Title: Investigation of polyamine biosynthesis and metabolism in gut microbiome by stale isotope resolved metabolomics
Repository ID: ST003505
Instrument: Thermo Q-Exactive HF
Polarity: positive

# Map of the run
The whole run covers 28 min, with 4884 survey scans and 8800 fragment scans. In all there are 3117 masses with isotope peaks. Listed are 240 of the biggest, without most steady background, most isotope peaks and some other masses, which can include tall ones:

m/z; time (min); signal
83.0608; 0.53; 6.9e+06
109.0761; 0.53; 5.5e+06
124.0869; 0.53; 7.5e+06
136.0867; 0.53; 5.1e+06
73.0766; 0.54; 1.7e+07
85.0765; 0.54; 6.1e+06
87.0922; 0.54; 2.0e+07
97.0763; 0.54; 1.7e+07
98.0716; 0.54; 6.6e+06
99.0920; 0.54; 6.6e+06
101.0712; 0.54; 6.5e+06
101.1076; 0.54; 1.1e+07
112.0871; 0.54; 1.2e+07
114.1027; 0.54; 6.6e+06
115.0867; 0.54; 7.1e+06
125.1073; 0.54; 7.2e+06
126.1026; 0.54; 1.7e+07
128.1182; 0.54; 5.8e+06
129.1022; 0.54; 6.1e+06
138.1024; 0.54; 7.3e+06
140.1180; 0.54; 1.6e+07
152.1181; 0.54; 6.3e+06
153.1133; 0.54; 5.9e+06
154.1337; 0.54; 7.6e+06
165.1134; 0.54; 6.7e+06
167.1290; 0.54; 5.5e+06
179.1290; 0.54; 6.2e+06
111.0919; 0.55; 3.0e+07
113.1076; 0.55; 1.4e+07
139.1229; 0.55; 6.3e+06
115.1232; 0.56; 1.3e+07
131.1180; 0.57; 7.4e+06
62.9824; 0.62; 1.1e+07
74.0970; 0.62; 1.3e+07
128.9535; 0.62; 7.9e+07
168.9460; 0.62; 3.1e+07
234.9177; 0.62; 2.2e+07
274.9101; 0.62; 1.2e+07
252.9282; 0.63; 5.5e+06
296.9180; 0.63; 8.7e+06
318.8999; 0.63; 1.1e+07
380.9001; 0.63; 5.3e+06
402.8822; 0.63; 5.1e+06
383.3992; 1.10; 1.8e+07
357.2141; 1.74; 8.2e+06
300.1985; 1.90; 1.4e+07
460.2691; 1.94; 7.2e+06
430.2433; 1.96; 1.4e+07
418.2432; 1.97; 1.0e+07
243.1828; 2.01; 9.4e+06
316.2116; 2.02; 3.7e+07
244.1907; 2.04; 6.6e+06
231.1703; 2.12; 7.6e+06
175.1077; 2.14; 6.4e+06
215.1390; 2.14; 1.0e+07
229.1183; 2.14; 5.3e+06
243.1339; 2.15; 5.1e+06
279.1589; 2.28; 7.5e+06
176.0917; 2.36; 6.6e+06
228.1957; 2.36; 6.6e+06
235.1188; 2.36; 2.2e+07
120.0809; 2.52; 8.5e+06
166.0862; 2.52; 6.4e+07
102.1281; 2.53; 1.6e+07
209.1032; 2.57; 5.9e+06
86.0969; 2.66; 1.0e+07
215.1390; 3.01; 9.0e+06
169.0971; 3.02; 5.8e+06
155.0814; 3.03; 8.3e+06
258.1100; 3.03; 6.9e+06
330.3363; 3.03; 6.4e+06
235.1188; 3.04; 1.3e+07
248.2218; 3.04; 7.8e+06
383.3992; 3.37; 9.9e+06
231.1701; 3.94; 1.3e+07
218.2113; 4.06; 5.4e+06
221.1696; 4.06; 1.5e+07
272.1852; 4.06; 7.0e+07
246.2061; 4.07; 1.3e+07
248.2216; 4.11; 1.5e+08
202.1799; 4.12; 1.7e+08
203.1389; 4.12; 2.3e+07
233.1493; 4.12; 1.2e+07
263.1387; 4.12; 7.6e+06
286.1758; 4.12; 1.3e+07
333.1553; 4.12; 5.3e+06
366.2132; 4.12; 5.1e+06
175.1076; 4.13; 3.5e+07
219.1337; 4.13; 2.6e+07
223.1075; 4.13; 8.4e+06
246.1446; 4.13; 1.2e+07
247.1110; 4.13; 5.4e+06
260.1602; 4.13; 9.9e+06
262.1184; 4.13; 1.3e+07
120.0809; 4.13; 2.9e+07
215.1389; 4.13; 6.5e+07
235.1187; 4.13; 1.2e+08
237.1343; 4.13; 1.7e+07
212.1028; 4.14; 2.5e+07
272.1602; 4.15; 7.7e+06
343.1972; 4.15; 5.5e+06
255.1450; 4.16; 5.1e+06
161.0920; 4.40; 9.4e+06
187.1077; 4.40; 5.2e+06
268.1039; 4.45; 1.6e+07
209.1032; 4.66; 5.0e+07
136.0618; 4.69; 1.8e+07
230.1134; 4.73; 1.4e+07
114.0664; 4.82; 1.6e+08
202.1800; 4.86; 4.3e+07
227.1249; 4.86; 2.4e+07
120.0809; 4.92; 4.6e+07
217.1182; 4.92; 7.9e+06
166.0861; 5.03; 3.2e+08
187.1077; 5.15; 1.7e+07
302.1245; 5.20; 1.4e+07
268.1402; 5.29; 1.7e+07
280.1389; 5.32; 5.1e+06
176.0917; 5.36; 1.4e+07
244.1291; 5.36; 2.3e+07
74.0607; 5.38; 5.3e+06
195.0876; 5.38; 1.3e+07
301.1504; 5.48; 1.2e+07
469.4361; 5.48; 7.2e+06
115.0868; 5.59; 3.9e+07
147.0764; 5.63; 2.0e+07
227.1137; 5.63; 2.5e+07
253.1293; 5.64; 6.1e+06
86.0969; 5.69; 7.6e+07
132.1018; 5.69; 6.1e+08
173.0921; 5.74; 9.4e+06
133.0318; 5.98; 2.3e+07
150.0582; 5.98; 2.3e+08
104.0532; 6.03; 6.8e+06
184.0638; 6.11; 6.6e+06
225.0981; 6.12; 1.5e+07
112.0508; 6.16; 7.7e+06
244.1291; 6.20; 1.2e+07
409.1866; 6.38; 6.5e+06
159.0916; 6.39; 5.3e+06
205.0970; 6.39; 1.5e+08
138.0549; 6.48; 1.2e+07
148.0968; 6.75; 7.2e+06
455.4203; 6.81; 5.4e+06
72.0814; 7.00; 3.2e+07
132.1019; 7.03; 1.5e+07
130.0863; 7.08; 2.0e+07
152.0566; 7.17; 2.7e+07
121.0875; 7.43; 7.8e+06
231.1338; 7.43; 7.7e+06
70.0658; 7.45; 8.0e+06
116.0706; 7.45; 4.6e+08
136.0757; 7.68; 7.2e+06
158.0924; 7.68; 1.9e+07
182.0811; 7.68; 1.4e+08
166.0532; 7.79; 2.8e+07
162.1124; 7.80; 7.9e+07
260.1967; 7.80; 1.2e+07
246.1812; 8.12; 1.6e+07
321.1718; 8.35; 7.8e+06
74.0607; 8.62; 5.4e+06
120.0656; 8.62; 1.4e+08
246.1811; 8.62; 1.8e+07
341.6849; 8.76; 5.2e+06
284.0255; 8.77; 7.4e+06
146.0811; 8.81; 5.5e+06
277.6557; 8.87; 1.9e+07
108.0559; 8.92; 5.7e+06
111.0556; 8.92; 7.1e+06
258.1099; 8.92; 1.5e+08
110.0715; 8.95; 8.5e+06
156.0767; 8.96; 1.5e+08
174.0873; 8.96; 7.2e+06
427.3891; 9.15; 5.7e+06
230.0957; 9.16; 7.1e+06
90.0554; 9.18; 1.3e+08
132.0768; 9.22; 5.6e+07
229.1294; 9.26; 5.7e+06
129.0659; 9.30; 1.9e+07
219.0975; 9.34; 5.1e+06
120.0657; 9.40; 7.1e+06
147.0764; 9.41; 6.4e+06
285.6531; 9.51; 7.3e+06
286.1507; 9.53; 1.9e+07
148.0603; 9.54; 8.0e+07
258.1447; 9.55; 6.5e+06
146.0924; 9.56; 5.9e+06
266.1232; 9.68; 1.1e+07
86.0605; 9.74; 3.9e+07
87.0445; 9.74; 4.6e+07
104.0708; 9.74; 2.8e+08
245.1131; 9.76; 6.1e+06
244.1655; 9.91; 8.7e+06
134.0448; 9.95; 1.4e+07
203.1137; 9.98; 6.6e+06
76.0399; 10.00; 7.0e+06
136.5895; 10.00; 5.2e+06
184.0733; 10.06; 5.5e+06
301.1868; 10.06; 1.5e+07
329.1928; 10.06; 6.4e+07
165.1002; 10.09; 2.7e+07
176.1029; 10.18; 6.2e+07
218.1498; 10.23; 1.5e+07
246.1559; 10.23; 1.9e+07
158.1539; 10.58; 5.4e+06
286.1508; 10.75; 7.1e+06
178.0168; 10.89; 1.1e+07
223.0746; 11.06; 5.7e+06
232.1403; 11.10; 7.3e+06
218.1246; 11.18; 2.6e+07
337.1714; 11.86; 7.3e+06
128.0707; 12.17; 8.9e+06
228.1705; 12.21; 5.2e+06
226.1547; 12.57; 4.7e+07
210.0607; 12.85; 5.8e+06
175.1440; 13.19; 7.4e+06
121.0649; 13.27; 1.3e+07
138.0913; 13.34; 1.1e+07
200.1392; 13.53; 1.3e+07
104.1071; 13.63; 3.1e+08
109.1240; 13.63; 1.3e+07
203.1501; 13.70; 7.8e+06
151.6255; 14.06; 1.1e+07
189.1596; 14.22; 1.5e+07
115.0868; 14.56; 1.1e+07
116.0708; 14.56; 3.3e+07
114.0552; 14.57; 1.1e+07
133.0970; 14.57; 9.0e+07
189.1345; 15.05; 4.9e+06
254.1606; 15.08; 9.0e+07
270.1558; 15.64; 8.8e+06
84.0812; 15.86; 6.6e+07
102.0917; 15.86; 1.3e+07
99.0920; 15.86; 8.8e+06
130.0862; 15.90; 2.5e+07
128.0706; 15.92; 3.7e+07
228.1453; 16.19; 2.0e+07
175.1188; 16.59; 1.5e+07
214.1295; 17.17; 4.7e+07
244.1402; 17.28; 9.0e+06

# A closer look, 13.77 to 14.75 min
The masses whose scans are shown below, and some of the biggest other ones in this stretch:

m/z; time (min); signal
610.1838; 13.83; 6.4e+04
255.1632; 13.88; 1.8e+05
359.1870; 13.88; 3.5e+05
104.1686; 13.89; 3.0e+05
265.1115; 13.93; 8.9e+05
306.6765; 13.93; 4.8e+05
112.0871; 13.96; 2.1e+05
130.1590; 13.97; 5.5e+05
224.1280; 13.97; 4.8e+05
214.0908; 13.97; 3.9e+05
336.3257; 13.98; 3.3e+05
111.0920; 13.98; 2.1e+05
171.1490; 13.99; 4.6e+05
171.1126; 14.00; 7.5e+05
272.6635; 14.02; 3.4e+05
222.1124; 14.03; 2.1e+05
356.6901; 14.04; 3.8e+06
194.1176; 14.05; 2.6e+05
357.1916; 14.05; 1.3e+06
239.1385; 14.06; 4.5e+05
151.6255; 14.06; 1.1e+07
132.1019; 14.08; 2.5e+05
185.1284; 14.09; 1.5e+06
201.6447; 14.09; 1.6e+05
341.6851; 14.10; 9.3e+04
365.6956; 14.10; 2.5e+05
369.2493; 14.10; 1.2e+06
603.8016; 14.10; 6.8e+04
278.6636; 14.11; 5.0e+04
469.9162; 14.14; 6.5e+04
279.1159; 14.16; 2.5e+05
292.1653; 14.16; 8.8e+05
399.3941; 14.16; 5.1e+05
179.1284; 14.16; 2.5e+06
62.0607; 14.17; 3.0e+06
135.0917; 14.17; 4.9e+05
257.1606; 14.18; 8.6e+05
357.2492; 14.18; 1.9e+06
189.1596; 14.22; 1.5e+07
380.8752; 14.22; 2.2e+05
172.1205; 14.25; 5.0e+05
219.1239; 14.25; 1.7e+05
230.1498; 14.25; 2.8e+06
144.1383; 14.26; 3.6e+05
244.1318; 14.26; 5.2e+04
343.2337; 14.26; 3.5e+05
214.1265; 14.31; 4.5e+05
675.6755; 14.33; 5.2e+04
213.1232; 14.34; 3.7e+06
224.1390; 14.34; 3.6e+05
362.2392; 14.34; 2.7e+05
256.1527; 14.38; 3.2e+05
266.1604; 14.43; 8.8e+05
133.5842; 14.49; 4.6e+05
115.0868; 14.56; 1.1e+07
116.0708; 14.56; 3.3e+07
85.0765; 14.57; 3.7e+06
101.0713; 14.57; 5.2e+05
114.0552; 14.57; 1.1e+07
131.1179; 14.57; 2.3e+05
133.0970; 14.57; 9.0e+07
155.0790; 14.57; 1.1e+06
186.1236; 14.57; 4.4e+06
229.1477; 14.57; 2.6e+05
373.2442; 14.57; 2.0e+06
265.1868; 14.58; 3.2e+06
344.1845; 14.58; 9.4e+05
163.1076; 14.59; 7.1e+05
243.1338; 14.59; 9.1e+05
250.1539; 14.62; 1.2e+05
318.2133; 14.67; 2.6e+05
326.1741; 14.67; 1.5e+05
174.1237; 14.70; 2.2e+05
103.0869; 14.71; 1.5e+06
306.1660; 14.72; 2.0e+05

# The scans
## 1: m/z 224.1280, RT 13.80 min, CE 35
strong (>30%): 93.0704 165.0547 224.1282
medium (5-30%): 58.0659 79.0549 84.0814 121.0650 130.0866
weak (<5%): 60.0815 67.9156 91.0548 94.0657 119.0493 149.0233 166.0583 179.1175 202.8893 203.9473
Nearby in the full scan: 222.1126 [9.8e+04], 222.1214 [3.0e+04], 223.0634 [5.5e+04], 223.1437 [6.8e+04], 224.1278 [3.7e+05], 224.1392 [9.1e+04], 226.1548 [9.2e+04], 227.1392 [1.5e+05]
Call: Ion formula C12H18NO3+; adduct and structure open.
Peak formulas, by exact mass: 58.0659: C3H8N+; 60.0815: C3H10N+; 79.0549: C6H7+; 84.0814: C5H10N+; 91.0548: C7H7+; 93.0704: C7H9+; 94.0657: C6H8N+; 119.0493: C8H7O+; 121.0650: C8H9O+; 130.0866: C6H12NO2+ (loss of C6H6O); 165.0547: C9H9O3+ (loss of C3H9N); 224.1282: C12H18NO3+ (precursor)

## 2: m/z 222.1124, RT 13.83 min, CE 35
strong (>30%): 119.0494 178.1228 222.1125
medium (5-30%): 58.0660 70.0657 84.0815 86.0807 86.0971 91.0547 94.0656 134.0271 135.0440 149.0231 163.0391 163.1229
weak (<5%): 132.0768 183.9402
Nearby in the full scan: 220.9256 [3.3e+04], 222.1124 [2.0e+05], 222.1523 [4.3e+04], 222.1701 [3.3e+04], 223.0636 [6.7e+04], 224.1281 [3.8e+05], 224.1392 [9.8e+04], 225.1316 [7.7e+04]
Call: Ion formula C12H16NO3+; adduct and structure open.
Peak formulas, by exact mass: 58.0660: C3H8N+; 70.0657: C4H8N+; 84.0815: C5H10N+; 86.0971: C5H12N+; 91.0547: C7H7+; 94.0656: C6H8N+; 119.0494: C8H7O+; 135.0440: C8H7O2+ (loss of C4H9NO); 149.0231: C8H5O3+ (loss of C4H11N); 163.0391: C9H7O3+ (loss of C3H9N); 178.1228: C11H16NO+ (loss of CO2); 222.1125: C12H16NO3+ (precursor)

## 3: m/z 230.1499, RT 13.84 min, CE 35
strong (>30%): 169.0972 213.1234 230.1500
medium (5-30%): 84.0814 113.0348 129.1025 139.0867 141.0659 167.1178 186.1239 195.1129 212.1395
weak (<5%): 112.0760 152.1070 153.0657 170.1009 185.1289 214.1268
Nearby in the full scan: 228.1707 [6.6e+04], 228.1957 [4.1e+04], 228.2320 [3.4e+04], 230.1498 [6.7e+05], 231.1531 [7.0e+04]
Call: Likely formula C10H19N3O3 ([M+H]+, ion C10H20N3O3+).
Ranked candidates for C10H19N3O3 [M+H]+: CC(O)C1NC(=O)C(CCCCN)NC1=O (in silico) (0.15); none of these (0.85)
Peak formulas, by exact mass: 84.0814: C5H10N+; 113.0348: C4H5N2O2+; 129.1025: C6H13N2O+; 139.0867: C7H11N2O+ (loss of C3H9NO2); 141.0659: C6H9N2O2+ (loss of C4H11NO); 152.1070: C9H14NO+ (loss of CH6N2O2); 167.1178: C9H15N2O+ (loss of CH5NO2); 169.0972: C8H13N2O2+ (loss of C2H7NO); 186.1239: C8H16N3O2+ (loss of C2H4O); 195.1129: C10H15N2O2+ (loss of H2O + NH3); 212.1395: C10H18N3O2+ (loss of H2O); 213.1234: C10H17N2O3+ (loss of NH3); 230.1500: C10H20N3O3+ (precursor)

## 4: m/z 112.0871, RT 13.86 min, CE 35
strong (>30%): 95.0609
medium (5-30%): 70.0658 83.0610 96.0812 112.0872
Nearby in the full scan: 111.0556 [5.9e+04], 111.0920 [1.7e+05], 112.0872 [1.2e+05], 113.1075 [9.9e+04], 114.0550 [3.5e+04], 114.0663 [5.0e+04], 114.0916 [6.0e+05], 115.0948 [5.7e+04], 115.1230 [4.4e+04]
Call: Likely formula C5H9N3 ([M+H]+, ion C5H10N3+).
Ranked candidates for C5H9N3 [M+H]+: Histamine, NCCc1c[nH]cn1 (0.41); none of these (0.59)
Peak formulas, by exact mass: 70.0658: C4H8N+ (loss of CH2N2); 83.0610: C4H7N2+ (loss of CH3N); 95.0609: C5H7N2+ (loss of NH3); 112.0872: C5H10N3+ (precursor)

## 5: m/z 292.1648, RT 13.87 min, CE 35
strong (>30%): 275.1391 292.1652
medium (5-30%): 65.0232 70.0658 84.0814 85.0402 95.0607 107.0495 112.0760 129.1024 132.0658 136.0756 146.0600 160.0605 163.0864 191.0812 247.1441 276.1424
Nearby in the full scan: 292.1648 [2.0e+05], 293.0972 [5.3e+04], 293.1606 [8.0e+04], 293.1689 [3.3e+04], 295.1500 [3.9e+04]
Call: Ion formula C15H22N3O3+; adduct and structure open. Likely class: Carboxylic acids and derivatives.
Peak formulas, by exact mass: 65.0232: CH5O3+; 70.0658: C4H8N+; 84.0814: C5H10N+; 85.0402: C3H5N2O+; 95.0607: C5H7N2+; 107.0495: C7H7O+; 112.0760: C6H10NO+; 129.1024: C6H13N2O+; 132.0658: C5H10NO3+; 136.0756: C8H10NO+; 146.0600: C9H8NO+; 163.0864: C9H11N2O+; 191.0812: C10H11N2O2+; 247.1441: C14H19N2O2+ (loss of CH3NO); 275.1391: C15H19N2O3+ (loss of NH3); 292.1652: C15H22N3O3+ (precursor)

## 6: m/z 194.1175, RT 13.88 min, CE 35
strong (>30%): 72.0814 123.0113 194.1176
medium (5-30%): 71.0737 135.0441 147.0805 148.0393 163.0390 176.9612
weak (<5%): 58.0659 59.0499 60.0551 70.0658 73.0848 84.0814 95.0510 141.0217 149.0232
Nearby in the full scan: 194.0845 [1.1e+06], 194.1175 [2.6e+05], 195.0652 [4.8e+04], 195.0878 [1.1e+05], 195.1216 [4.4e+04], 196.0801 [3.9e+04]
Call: Ion formula C11H16NO2+; adduct and structure open.
Peak formulas, by exact mass: 72.0814: C4H10N+; 135.0441: C8H7O2+ (loss of C3H9N); 147.0805: C10H11O+ (loss of CH5NO); 194.1176: C11H16NO2+ (precursor)

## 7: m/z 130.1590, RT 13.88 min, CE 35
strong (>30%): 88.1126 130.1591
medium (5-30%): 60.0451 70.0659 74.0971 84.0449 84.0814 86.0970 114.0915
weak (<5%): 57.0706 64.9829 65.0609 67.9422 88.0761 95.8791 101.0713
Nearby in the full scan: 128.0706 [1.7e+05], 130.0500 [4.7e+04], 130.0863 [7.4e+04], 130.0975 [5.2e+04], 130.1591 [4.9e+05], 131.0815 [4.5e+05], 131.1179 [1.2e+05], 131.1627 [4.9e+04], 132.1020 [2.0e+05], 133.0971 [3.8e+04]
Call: Ion formula C8H20N+; adduct and structure open. Likely class: Organonitrogen compounds.
Peak formulas, by exact mass: 57.0706: C4H9+ (loss of C4H11N); 74.0971: C4H12N+ (loss of C4H8); 86.0970: C5H12N+ (loss of C3H8); 88.1126: C5H14N+ (loss of C3H6); 130.1591: C8H20N+ (precursor)

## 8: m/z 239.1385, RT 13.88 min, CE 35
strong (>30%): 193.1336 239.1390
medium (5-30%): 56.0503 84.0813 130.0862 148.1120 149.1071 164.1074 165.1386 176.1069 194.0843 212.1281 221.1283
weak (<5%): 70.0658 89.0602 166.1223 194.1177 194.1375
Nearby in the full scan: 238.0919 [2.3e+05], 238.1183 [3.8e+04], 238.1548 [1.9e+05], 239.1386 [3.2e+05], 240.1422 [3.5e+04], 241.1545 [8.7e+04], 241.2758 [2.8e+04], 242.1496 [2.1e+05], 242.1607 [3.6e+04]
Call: Ion formula C12H19N2O3+; adduct and structure open.
Ranked candidates for C12H18N2O3 [M+H]+: O=C(O)C1C2CNCC(C2)C2CCCC(=O)N21 (0.04); 2-amino-6-(2-formyl-5-methylpyrrol-1-yl)hexanoic acid, Cc1ccc(C=O)n1CCCCC(N)C(=O)O (in silico) (0.04); O=C(O)C1CC2(CN1)CC1(CCCC1)NC2=O (0.03); none of these (0.89)
Peak formulas, by exact mass: 56.0503: C3H6N+; 70.0658: C4H8N+; 84.0813: C5H10N+; 130.0862: C6H12NO2+; 148.1120: C10H14N+ (loss of C2H5NO3); 149.1071: C9H13N2+ (loss of C3H6O3); 164.1074: C10H14NO+ (loss of C2H5NO2); 165.1386: C10H17N2+ (loss of C2H2O3); 176.1069: C11H14NO+ (loss of CH5NO2); 193.1336: C11H17N2O+ (loss of CH2O2); 194.1177: C11H16NO2+ (loss of CH3NO); 212.1281: C11H18NO3+ (loss of HCN); 221.1283: C12H17N2O2+ (loss of H2O); 239.1390: C12H19N2O3+ (precursor)

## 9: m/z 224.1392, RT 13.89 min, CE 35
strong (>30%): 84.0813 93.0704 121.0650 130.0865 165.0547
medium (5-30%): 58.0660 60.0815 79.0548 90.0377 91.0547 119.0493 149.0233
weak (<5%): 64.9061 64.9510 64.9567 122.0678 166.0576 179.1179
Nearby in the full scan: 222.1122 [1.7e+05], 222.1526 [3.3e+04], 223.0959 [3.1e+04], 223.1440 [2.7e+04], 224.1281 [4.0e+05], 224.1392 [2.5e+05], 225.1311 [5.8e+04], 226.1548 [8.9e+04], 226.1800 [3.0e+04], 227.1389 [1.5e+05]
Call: Ion formula C11H18N3O2+; adduct and structure open. Another ion of the same compound would help confirm this.
Peak formulas, by exact mass: 58.0660: C3H8N+; 60.0815: C3H10N+; 79.0548: C6H7+; 84.0813: C5H10N+; 91.0547: C7H7+; 93.0704: C7H9+; 119.0493: C8H7O+; 121.0650: C8H9O+; 130.0865: C6H12NO2+ (loss of C5H6N2); 179.1179: C10H15N2O+ (loss of CH3NO)

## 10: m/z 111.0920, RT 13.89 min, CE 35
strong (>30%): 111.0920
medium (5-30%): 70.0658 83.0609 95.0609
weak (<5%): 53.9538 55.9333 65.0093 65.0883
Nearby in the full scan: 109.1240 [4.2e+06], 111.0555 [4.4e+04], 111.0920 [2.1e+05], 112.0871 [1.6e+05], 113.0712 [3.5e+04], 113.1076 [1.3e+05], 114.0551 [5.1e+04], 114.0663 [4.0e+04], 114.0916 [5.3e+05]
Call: Ion formula C6H11N2+; adduct and structure open.
Peak formulas, by exact mass: 70.0658: C4H8N+ (loss of C2H3N); 83.0609: C4H7N2+ (loss of C2H4); 95.0609: C5H7N2+ (loss of CH4); 111.0920: C6H11N2+ (precursor)

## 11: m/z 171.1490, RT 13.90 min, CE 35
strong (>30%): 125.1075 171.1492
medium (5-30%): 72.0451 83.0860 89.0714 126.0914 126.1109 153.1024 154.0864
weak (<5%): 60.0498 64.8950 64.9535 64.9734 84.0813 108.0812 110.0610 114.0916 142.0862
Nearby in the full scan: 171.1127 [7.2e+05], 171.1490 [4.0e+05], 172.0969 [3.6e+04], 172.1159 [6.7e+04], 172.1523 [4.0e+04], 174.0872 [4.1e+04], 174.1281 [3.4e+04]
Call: Ion formula C9H19N2O+; adduct and structure open. Another ion of the same compound would help confirm this.
Peak formulas, by exact mass: 72.0451: C3H6NO+ (loss of C6H13N); 83.0860: C6H11+ (loss of C3H8N2O); 89.0714: C3H9N2O+ (loss of C6H10); 108.0812: C7H10N+; 125.1075: C7H13N2+ (loss of C2H6O); 126.0914: C7H12NO+ (loss of C2H7N); 171.1492: C9H19N2O+ (precursor)

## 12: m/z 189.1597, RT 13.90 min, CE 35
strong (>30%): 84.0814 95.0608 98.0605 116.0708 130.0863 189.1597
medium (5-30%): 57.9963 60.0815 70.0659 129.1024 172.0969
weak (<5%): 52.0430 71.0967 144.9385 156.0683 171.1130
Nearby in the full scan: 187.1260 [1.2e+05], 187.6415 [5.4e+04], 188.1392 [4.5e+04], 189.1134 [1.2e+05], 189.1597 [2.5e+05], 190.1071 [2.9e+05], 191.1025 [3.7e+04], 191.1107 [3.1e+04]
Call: Ion formula C9H21N2O2+; adduct and structure open. Likely class: Carboxylic acids and derivatives.
Peak formulas, by exact mass: 60.0815: C3H10N+; 70.0659: C4H8N+; 84.0814: C5H10N+; 95.0608: C5H7N2+; 98.0605: C5H8NO+; 116.0708: C5H10NO2+ (loss of C4H11N); 129.1024: C6H13N2O+ (loss of C3H8O); 130.0863: C6H12NO2+ (loss of C3H9N); 189.1597: C9H21N2O2+ (precursor)

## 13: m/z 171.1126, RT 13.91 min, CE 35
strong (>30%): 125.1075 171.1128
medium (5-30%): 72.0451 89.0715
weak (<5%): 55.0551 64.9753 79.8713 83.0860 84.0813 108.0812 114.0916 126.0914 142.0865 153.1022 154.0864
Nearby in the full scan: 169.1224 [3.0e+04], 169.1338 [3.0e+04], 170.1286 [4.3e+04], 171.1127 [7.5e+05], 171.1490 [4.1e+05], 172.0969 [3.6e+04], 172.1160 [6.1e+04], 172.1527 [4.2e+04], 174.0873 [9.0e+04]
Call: Ion formula C8H15N2O2+; adduct and structure open.
Peak formulas, by exact mass: 72.0451: C3H6NO+ (loss of C5H9NO); 83.0860: C6H11+ (loss of C2H4N2O2); 89.0715: C3H9N2O+ (loss of C5H6O); 125.1075: C7H13N2+ (loss of CH2O2); 126.0914: C7H12NO+ (loss of CH3NO); 153.1022: C8H13N2O+ (loss of H2O); 154.0864: C8H12NO2+ (loss of NH3); 171.1128: C8H15N2O2+ (precursor)

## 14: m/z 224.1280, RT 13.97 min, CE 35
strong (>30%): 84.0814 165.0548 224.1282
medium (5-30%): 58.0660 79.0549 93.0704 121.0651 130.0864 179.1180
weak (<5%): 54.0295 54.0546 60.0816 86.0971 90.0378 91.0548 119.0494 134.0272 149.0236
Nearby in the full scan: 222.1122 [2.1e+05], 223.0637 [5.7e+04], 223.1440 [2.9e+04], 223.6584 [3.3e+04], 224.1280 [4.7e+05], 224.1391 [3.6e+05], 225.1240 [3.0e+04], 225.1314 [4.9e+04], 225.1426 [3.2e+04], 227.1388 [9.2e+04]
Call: Ion formula C12H18NO3+; adduct and structure open.
Peak formulas, by exact mass: 58.0660: C3H8N+; 60.0816: C3H10N+; 79.0549: C6H7+; 84.0814: C5H10N+; 91.0548: C7H7+; 93.0704: C7H9+; 119.0494: C8H7O+; 121.0651: C8H9O+; 130.0864: C6H12NO2+ (loss of C6H6O); 165.0548: C9H9O3+ (loss of C3H9N); 224.1282: C12H18NO3+ (precursor)

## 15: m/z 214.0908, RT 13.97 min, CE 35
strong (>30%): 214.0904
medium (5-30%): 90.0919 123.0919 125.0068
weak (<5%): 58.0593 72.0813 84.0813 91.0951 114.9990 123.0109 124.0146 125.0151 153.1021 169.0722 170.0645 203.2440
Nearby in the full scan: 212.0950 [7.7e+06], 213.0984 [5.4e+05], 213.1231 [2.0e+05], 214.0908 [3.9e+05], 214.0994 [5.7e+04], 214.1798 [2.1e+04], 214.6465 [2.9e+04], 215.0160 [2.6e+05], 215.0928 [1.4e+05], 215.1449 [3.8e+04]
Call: Low-mass fragments fit 90.0919 C4H12NO+, 84.0813 C5H10N+, 72.0813 C4H10N+. Formula: undetermined. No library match.

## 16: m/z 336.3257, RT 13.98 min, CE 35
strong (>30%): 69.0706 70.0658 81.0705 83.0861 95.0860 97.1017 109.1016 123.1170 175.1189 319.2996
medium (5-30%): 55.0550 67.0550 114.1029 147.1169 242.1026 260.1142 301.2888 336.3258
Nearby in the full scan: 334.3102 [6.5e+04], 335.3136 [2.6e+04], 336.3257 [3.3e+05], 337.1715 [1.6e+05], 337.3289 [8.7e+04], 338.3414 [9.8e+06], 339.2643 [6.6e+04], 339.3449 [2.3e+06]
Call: Ion formula C22H42NO+; adduct and structure open.
Peak formulas, by exact mass: 55.0550: C4H7+; 67.0550: C5H7+; 69.0706: C5H9+; 70.0658: C4H8N+; 81.0705: C6H9+; 83.0861: C6H11+; 95.0860: C7H11+; 97.1017: C7H13+; 109.1016: C8H13+; 123.1170: C9H15+; 147.1169: C11H15+; 301.2888: C22H37+ (loss of H2O + NH3); 319.2996: C22H39O+ (loss of NH3); 336.3258: C22H42NO+ (precursor)

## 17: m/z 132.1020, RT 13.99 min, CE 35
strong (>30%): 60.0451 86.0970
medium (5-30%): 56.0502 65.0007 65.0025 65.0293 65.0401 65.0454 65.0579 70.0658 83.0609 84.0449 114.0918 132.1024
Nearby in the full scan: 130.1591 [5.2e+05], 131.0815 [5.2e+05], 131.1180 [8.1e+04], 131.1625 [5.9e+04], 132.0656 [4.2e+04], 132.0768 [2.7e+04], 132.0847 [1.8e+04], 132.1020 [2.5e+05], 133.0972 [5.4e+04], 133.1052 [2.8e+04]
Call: Ion formula C6H14NO2+; adduct and structure open.
Peak formulas, by exact mass: 56.0502: C3H6N+ (loss of C3H8O2); 60.0451: C2H6NO+ (loss of C4H8O); 70.0658: C4H8N+ (loss of C2H6O2); 84.0449: C4H6NO+; 86.0970: C5H12N+ (loss of CH2O2); 114.0918: C6H12NO+ (loss of H2O); 132.1024: C6H14NO2+ (precursor)

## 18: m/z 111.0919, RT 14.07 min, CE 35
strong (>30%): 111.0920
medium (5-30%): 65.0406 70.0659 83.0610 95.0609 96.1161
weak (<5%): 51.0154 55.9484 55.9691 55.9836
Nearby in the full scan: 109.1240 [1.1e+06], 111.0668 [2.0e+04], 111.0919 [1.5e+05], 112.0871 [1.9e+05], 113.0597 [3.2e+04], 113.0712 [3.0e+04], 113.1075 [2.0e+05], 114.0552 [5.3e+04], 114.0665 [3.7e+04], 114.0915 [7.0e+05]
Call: Ion formula C6H11N2+; adduct and structure open. This scan alone may not settle the call.
Peak formulas, by exact mass: 70.0659: C4H8N+ (loss of C2H3N); 83.0610: C4H7N2+ (loss of C2H4); 95.0609: C5H7N2+ (loss of CH4); 111.0920: C6H11N2+ (precursor)

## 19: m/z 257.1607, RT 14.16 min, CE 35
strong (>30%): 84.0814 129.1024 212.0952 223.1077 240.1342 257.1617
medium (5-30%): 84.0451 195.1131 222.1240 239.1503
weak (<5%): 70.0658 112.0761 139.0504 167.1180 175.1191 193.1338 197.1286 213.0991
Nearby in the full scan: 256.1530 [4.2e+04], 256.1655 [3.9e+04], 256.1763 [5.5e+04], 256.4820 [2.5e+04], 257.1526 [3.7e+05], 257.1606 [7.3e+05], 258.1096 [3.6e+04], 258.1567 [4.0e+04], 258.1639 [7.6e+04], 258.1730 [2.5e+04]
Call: Ion formula C11H21N4O3+; adduct and structure open. Likely class: Carboxylic acids and derivatives.
Ranked candidates: NCCCCC1NC(=O)C(CCC(N)=O)NC1=O as [M+H]+ (in silico) (0.06); NC(=O)CCC(N)C(=O)NC1CCCCNC1=O as [M+H]+ (in silico) (0.05); Gln-Lys, NCCCCC(NC(=O)C(N)CCC(N)=O)C(=O)O as [M+H-H2O]+ (0.04); none of these (0.85)
Peak formulas, by exact mass: 84.0451: C4H6NO+; 84.0814: C5H10N+; 112.0761: C6H10NO+; 129.1024: C6H13N2O+; 195.1131: C10H15N2O2+ (loss of CH6N2O); 197.1286: C10H17N2O2+ (loss of CH4N2O); 222.1240: C11H16N3O2+ (loss of H2O + NH3); 239.1503: C11H19N4O2+ (loss of H2O); 240.1342: C11H18N3O3+ (loss of NH3); 257.1617: C11H21N4O3+ (precursor)

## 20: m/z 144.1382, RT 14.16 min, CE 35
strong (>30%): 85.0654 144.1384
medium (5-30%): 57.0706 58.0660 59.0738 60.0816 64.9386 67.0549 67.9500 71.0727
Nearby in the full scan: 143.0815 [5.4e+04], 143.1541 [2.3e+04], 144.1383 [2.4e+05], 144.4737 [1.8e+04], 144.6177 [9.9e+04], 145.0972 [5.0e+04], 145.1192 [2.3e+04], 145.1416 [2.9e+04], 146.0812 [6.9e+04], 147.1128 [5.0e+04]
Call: Ion formula C8H18NO+; adduct and structure open.
Ranked candidates for C8H18NO [M]+: N,N,N-trimethyl-N-(4-oxopentyl)ammonium, CC(=O)CCC[N+](C)(C)C (0.11); trimethyl(5-oxopentyl)azanium, C[N+](C)(C)CCCCC=O (0.08); CC(=O)C(C)C[N+](C)(C)C (in silico) (0.06); none of these (0.75)
Peak formulas, by exact mass: 57.0706: C4H9+ (loss of C4H9NO); 58.0660: C3H8N+ (loss of C5H10O); 60.0816: C3H10N+ (loss of C5H8O); 67.0549: C5H7+; 85.0654: C5H9O+ (loss of C3H9N); 144.1384: C8H18NO+ (precursor)

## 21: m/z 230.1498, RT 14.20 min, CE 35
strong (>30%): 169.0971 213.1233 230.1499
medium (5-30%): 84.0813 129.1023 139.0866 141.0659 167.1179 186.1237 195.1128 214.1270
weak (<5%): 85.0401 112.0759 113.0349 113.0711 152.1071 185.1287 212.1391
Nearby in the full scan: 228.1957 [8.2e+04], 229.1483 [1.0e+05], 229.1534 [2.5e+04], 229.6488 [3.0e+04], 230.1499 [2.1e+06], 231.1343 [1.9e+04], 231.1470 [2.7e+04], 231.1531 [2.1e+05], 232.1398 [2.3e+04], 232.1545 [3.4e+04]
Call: Likely formula C10H19N3O3 ([M+H]+, ion C10H20N3O3+).
Ranked candidates for C10H19N3O3 [M+H]+: CC(O)C1NC(=O)C(CCCCN)NC1=O (in silico) (0.15); none of these (0.85)
Peak formulas, by exact mass: 84.0813: C5H10N+; 112.0759: C6H10NO+; 113.0349: C4H5N2O2+; 129.1023: C6H13N2O+; 139.0866: C7H11N2O+ (loss of C3H9NO2); 141.0659: C6H9N2O2+ (loss of C4H11NO); 152.1071: C9H14NO+ (loss of CH6N2O2); 167.1179: C9H15N2O+ (loss of CH5NO2); 169.0971: C8H13N2O2+ (loss of C2H7NO); 186.1237: C8H16N3O2+ (loss of C2H4O); 195.1128: C10H15N2O2+ (loss of H2O + NH3); 213.1233: C10H17N2O3+ (loss of NH3); 230.1499: C10H20N3O3+ (precursor)

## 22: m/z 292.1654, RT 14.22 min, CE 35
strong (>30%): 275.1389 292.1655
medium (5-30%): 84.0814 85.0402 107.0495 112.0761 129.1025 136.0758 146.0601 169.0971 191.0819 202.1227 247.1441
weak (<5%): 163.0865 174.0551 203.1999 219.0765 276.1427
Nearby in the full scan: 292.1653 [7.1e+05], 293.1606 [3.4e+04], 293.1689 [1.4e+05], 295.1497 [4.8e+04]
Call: Likely formula C15H21N3O3 ([M+H]+, ion C15H22N3O3+). Likely class: Carboxylic acids and derivatives.
Peak formulas, by exact mass: 84.0814: C5H10N+; 85.0402: C3H5N2O+; 107.0495: C7H7O+; 112.0761: C6H10NO+; 129.1025: C6H13N2O+; 136.0758: C8H10NO+; 146.0601: C9H8NO+; 163.0865: C9H11N2O+; 169.0971: C8H13N2O2+; 191.0819: C10H11N2O2+; 202.1227: C13H16NO+ (loss of C2H6N2O2); 247.1441: C14H19N2O2+ (loss of CH3NO); 275.1389: C15H19N2O3+ (loss of NH3); 292.1655: C15H22N3O3+ (precursor)

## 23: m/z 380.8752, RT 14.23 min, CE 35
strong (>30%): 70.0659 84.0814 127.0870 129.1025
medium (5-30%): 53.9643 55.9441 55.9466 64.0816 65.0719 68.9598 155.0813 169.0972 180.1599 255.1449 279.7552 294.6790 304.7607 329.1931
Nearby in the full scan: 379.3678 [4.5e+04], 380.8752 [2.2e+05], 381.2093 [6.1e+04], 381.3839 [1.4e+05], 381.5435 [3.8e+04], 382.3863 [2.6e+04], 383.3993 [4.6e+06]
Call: Low-mass fragments fit 169.0972 C8H13N2O2+, 129.1025 C6H13N2O+, 127.0870 C6H11N2O+, 84.0814 C5H10N+. Commonly read as 84.0814 (lysine or pipecolate immonium), though other structures fit. Formula: undetermined. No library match. The spectrum may be mixed.

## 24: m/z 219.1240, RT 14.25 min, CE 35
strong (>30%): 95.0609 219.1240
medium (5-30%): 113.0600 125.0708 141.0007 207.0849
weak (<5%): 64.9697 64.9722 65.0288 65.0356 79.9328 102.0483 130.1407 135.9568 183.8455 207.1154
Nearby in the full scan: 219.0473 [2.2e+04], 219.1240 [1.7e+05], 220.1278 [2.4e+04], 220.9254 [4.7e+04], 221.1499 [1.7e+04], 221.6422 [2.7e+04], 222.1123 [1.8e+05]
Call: [M+H]+ of C11H14N4O; best candidate, uncertain: 1-(3,6-dihydro-2H-pyridin-1-yl)-3-pyridin-4-ylurea, O=C(Nc1ccncc1)NN1CC=CCC1.
Ranked candidates for C11H14N4O [M+H]+: 1-(3,6-dihydro-2H-pyridin-1-yl)-3-pyridin-4-ylurea, O=C(Nc1ccncc1)NN1CC=CCC1 (0.56); none of these (0.44)
Peak formulas, by exact mass: 95.0609: C5H7N2+; 125.0708: C6H9N2O+ (loss of C5H6N2); 219.1240: C11H15N4O+ (precursor)

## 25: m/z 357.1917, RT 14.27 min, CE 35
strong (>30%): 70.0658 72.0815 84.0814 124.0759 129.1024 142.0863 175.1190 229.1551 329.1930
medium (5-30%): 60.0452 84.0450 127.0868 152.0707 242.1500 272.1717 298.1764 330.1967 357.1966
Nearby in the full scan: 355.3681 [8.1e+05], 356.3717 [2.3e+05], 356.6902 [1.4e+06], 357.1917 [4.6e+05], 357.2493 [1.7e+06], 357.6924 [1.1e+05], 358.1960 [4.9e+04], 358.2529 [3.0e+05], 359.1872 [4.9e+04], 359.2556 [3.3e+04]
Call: Low-mass fragments fit 152.0707 C8H10NO2+, 142.0863 C7H12NO2+, 129.1024 C6H13N2O+, 127.0868 C6H11N2O+, 124.0759 C7H10NO+, 84.0814 C5H10N+, 84.0450 C4H6NO+, 72.0815 C4H10N+, 70.0658 C4H8N+. Commonly read as 84.0814 (lysine or pipecolate immonium), 70.0658 (proline immonium), though other structures fit. Formula: undetermined. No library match. The spectrum may be mixed.

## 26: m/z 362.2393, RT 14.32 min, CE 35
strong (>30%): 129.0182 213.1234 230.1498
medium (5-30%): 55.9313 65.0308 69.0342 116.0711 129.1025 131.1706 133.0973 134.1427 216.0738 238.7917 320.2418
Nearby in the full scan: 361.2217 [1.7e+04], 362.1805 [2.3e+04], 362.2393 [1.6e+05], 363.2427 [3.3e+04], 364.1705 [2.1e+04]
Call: Low-mass fragments fit 133.0973 C5H13N2O2+, 129.1025 C6H13N2O+, 116.0711 C5H10NO2+, 69.0342 C4H5O+. Formula: undetermined. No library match.

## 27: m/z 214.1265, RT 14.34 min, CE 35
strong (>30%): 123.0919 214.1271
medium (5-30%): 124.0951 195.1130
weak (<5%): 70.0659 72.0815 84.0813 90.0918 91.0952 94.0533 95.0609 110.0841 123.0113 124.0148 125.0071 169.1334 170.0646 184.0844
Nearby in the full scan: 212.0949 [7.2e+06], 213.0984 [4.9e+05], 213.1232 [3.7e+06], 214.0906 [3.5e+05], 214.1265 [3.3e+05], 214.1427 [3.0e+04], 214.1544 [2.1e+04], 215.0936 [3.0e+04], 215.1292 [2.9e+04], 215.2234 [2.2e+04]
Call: Best ion formula, uncertain: C10H17N2O3+. What was isolated is the M+1 isotope of that ion. The spectrum may be mixed.

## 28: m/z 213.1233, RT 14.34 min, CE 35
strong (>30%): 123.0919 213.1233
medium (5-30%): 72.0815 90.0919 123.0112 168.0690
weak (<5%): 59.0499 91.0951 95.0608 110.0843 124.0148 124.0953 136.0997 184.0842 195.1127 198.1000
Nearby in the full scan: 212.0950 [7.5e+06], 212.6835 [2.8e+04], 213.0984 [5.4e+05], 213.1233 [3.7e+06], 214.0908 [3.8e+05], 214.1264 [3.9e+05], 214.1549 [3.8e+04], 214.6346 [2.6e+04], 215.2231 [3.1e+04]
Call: This mass peaks at the same time as that of scan 3, and together they fit one molecule, C10H19N3O3, as [M+H]+ there and [M+H-NH3]+ here. So this ion is probably C10H17N2O3+.
Peak formulas, by exact mass: 72.0815: C4H10N+; 90.0919: C4H12NO+; 123.0919: C7H11N2+ (loss of C3H6O3); 195.1127: C10H15N2O2+ (loss of H2O); 213.1233: C10H17N2O3+ (precursor)

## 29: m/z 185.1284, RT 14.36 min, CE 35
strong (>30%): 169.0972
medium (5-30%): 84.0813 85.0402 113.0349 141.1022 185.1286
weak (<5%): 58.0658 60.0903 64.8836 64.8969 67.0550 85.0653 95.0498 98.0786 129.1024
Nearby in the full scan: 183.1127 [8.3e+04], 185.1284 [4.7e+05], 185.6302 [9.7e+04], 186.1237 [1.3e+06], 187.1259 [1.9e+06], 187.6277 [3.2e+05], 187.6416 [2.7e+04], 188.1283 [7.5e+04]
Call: Ion formula C9H17N2O2+; adduct and structure open.
Peak formulas, by exact mass: 84.0813: C5H10N+; 85.0402: C3H5N2O+; 113.0349: C4H5N2O2+ (loss of C5H12); 141.1022: C7H13N2O+ (loss of C2H4O); 169.0972: C8H13N2O2+ (loss of CH4); 185.1286: C9H17N2O2+ (precursor)

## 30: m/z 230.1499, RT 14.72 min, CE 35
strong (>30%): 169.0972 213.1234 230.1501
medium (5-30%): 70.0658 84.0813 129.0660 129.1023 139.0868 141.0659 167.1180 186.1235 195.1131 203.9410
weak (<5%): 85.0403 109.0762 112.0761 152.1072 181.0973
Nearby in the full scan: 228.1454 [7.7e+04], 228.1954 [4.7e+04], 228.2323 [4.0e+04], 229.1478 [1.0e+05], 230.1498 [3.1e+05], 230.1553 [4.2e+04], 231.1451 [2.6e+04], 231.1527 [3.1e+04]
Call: Likely formula C10H19N3O3 ([M+H]+, ion C10H20N3O3+).
Ranked candidates for C10H19N3O3 [M+H]+: CC(O)C1NC(=O)C(CCCCN)NC1=O (in silico) (0.15); none of these (0.85)
Peak formulas, by exact mass: 70.0658: C4H8N+; 84.0813: C5H10N+; 129.0660: C5H9N2O2+; 129.1023: C6H13N2O+; 139.0868: C7H11N2O+ (loss of C3H9NO2); 141.0659: C6H9N2O2+ (loss of C4H11NO); 152.1072: C9H14NO+ (loss of CH6N2O2); 167.1180: C9H15N2O+ (loss of CH5NO2); 169.0972: C8H13N2O2+ (loss of C2H7NO); 181.0973: C9H13N2O2+; 186.1235: C8H16N3O2+ (loss of C2H4O); 195.1131: C10H15N2O2+ (loss of H2O + NH3); 213.1234: C10H17N2O3+ (loss of NH3); 230.1501: C10H20N3O3+ (precursor)

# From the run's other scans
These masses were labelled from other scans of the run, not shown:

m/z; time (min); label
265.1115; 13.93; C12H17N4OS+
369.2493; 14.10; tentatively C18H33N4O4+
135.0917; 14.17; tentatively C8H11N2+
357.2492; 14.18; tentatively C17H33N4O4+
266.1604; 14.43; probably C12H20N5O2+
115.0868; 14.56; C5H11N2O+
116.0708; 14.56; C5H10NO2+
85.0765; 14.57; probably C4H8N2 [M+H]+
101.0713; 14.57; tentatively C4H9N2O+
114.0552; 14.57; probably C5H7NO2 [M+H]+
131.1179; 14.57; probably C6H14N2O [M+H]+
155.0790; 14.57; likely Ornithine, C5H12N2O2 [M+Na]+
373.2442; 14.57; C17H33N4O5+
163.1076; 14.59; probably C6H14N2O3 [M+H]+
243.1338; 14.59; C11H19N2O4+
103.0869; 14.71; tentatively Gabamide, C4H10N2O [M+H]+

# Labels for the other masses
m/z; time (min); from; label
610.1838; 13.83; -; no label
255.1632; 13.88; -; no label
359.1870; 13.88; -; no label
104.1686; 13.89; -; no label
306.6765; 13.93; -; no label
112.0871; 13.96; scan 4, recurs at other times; probably C5H9N3 [M+H]+ (perhaps background, or a peak's tail)
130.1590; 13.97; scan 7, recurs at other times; C8H20N+ (perhaps background, or a peak's tail)
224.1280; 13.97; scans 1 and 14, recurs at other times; C12H18NO3+ (perhaps background, or a peak's tail)
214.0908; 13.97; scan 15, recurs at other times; no label (perhaps background, or a peak's tail)
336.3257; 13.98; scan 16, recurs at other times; C22H42NO+ (perhaps background, or a peak's tail)
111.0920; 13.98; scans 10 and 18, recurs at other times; C6H11N2+ (perhaps background, or a peak's tail)
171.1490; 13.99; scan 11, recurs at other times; probably C9H19N2O+ (perhaps background, or a peak's tail)
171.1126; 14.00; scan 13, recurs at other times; C8H15N2O2+ (perhaps background, or a peak's tail)
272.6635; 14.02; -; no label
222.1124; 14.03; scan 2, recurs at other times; C12H16NO3+ (perhaps background, or a peak's tail)
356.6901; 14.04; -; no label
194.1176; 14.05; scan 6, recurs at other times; C11H16NO2+ (perhaps background, or a peak's tail)
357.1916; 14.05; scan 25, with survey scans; probably an isotope peak of 356.6901
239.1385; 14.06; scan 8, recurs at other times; C12H19N2O3+ (perhaps background, or a peak's tail)
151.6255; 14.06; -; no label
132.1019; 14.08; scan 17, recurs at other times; C6H14NO2+ (perhaps background, or a peak's tail)
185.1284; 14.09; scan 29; C9H17N2O2+
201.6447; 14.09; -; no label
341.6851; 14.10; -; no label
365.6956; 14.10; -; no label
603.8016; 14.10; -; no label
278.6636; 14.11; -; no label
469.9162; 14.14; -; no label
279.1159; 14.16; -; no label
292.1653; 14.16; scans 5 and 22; probably C15H21N3O3 [M+H]+
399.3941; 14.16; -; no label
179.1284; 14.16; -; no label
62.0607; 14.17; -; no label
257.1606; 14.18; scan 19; C11H21N4O3+
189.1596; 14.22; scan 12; C9H21N2O2+
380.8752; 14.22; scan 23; no label
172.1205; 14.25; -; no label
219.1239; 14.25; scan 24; tentatively 1-(3,6-dihydro-2H-pyridin-1-yl)-3-pyridin-4-ylurea, C11H14N4O [M+H]+
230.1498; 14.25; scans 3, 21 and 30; probably C10H19N3O3 [M+H]+
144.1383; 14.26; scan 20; C8H18NO+
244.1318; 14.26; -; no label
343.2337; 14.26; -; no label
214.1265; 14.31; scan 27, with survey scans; probably an isotope peak of 213.1232
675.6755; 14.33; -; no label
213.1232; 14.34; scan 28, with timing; probably [M+H-NH3]+ of the molecule that gives 230.1498 (C10H19N3O3)
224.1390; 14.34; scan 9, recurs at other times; probably C11H18N3O2+ (perhaps background, or a peak's tail)
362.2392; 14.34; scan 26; no label
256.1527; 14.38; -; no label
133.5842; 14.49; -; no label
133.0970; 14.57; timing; probably [M+H]+ of the molecule that gives 155.0790 (likely Ornithine)
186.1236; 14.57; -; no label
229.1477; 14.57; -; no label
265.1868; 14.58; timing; probably [2M+H]+ of the molecule that gives 155.0790 (likely Ornithine)
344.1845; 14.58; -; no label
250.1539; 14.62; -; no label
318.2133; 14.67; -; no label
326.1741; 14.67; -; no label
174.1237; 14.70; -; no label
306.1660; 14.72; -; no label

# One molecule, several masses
- At 14.25 min, 2 masses probably come from one molecule, C10H19N3O3: 230.1498 [M+H]+ and 213.1232 [M+H-NH3]+.
- At 14.57 min, 3 masses probably come from one molecule, likely Ornithine (C5H12N2O2): 155.0790 [M+Na]+, 133.0970 [M+H]+ and 265.1868 [2M+H]+.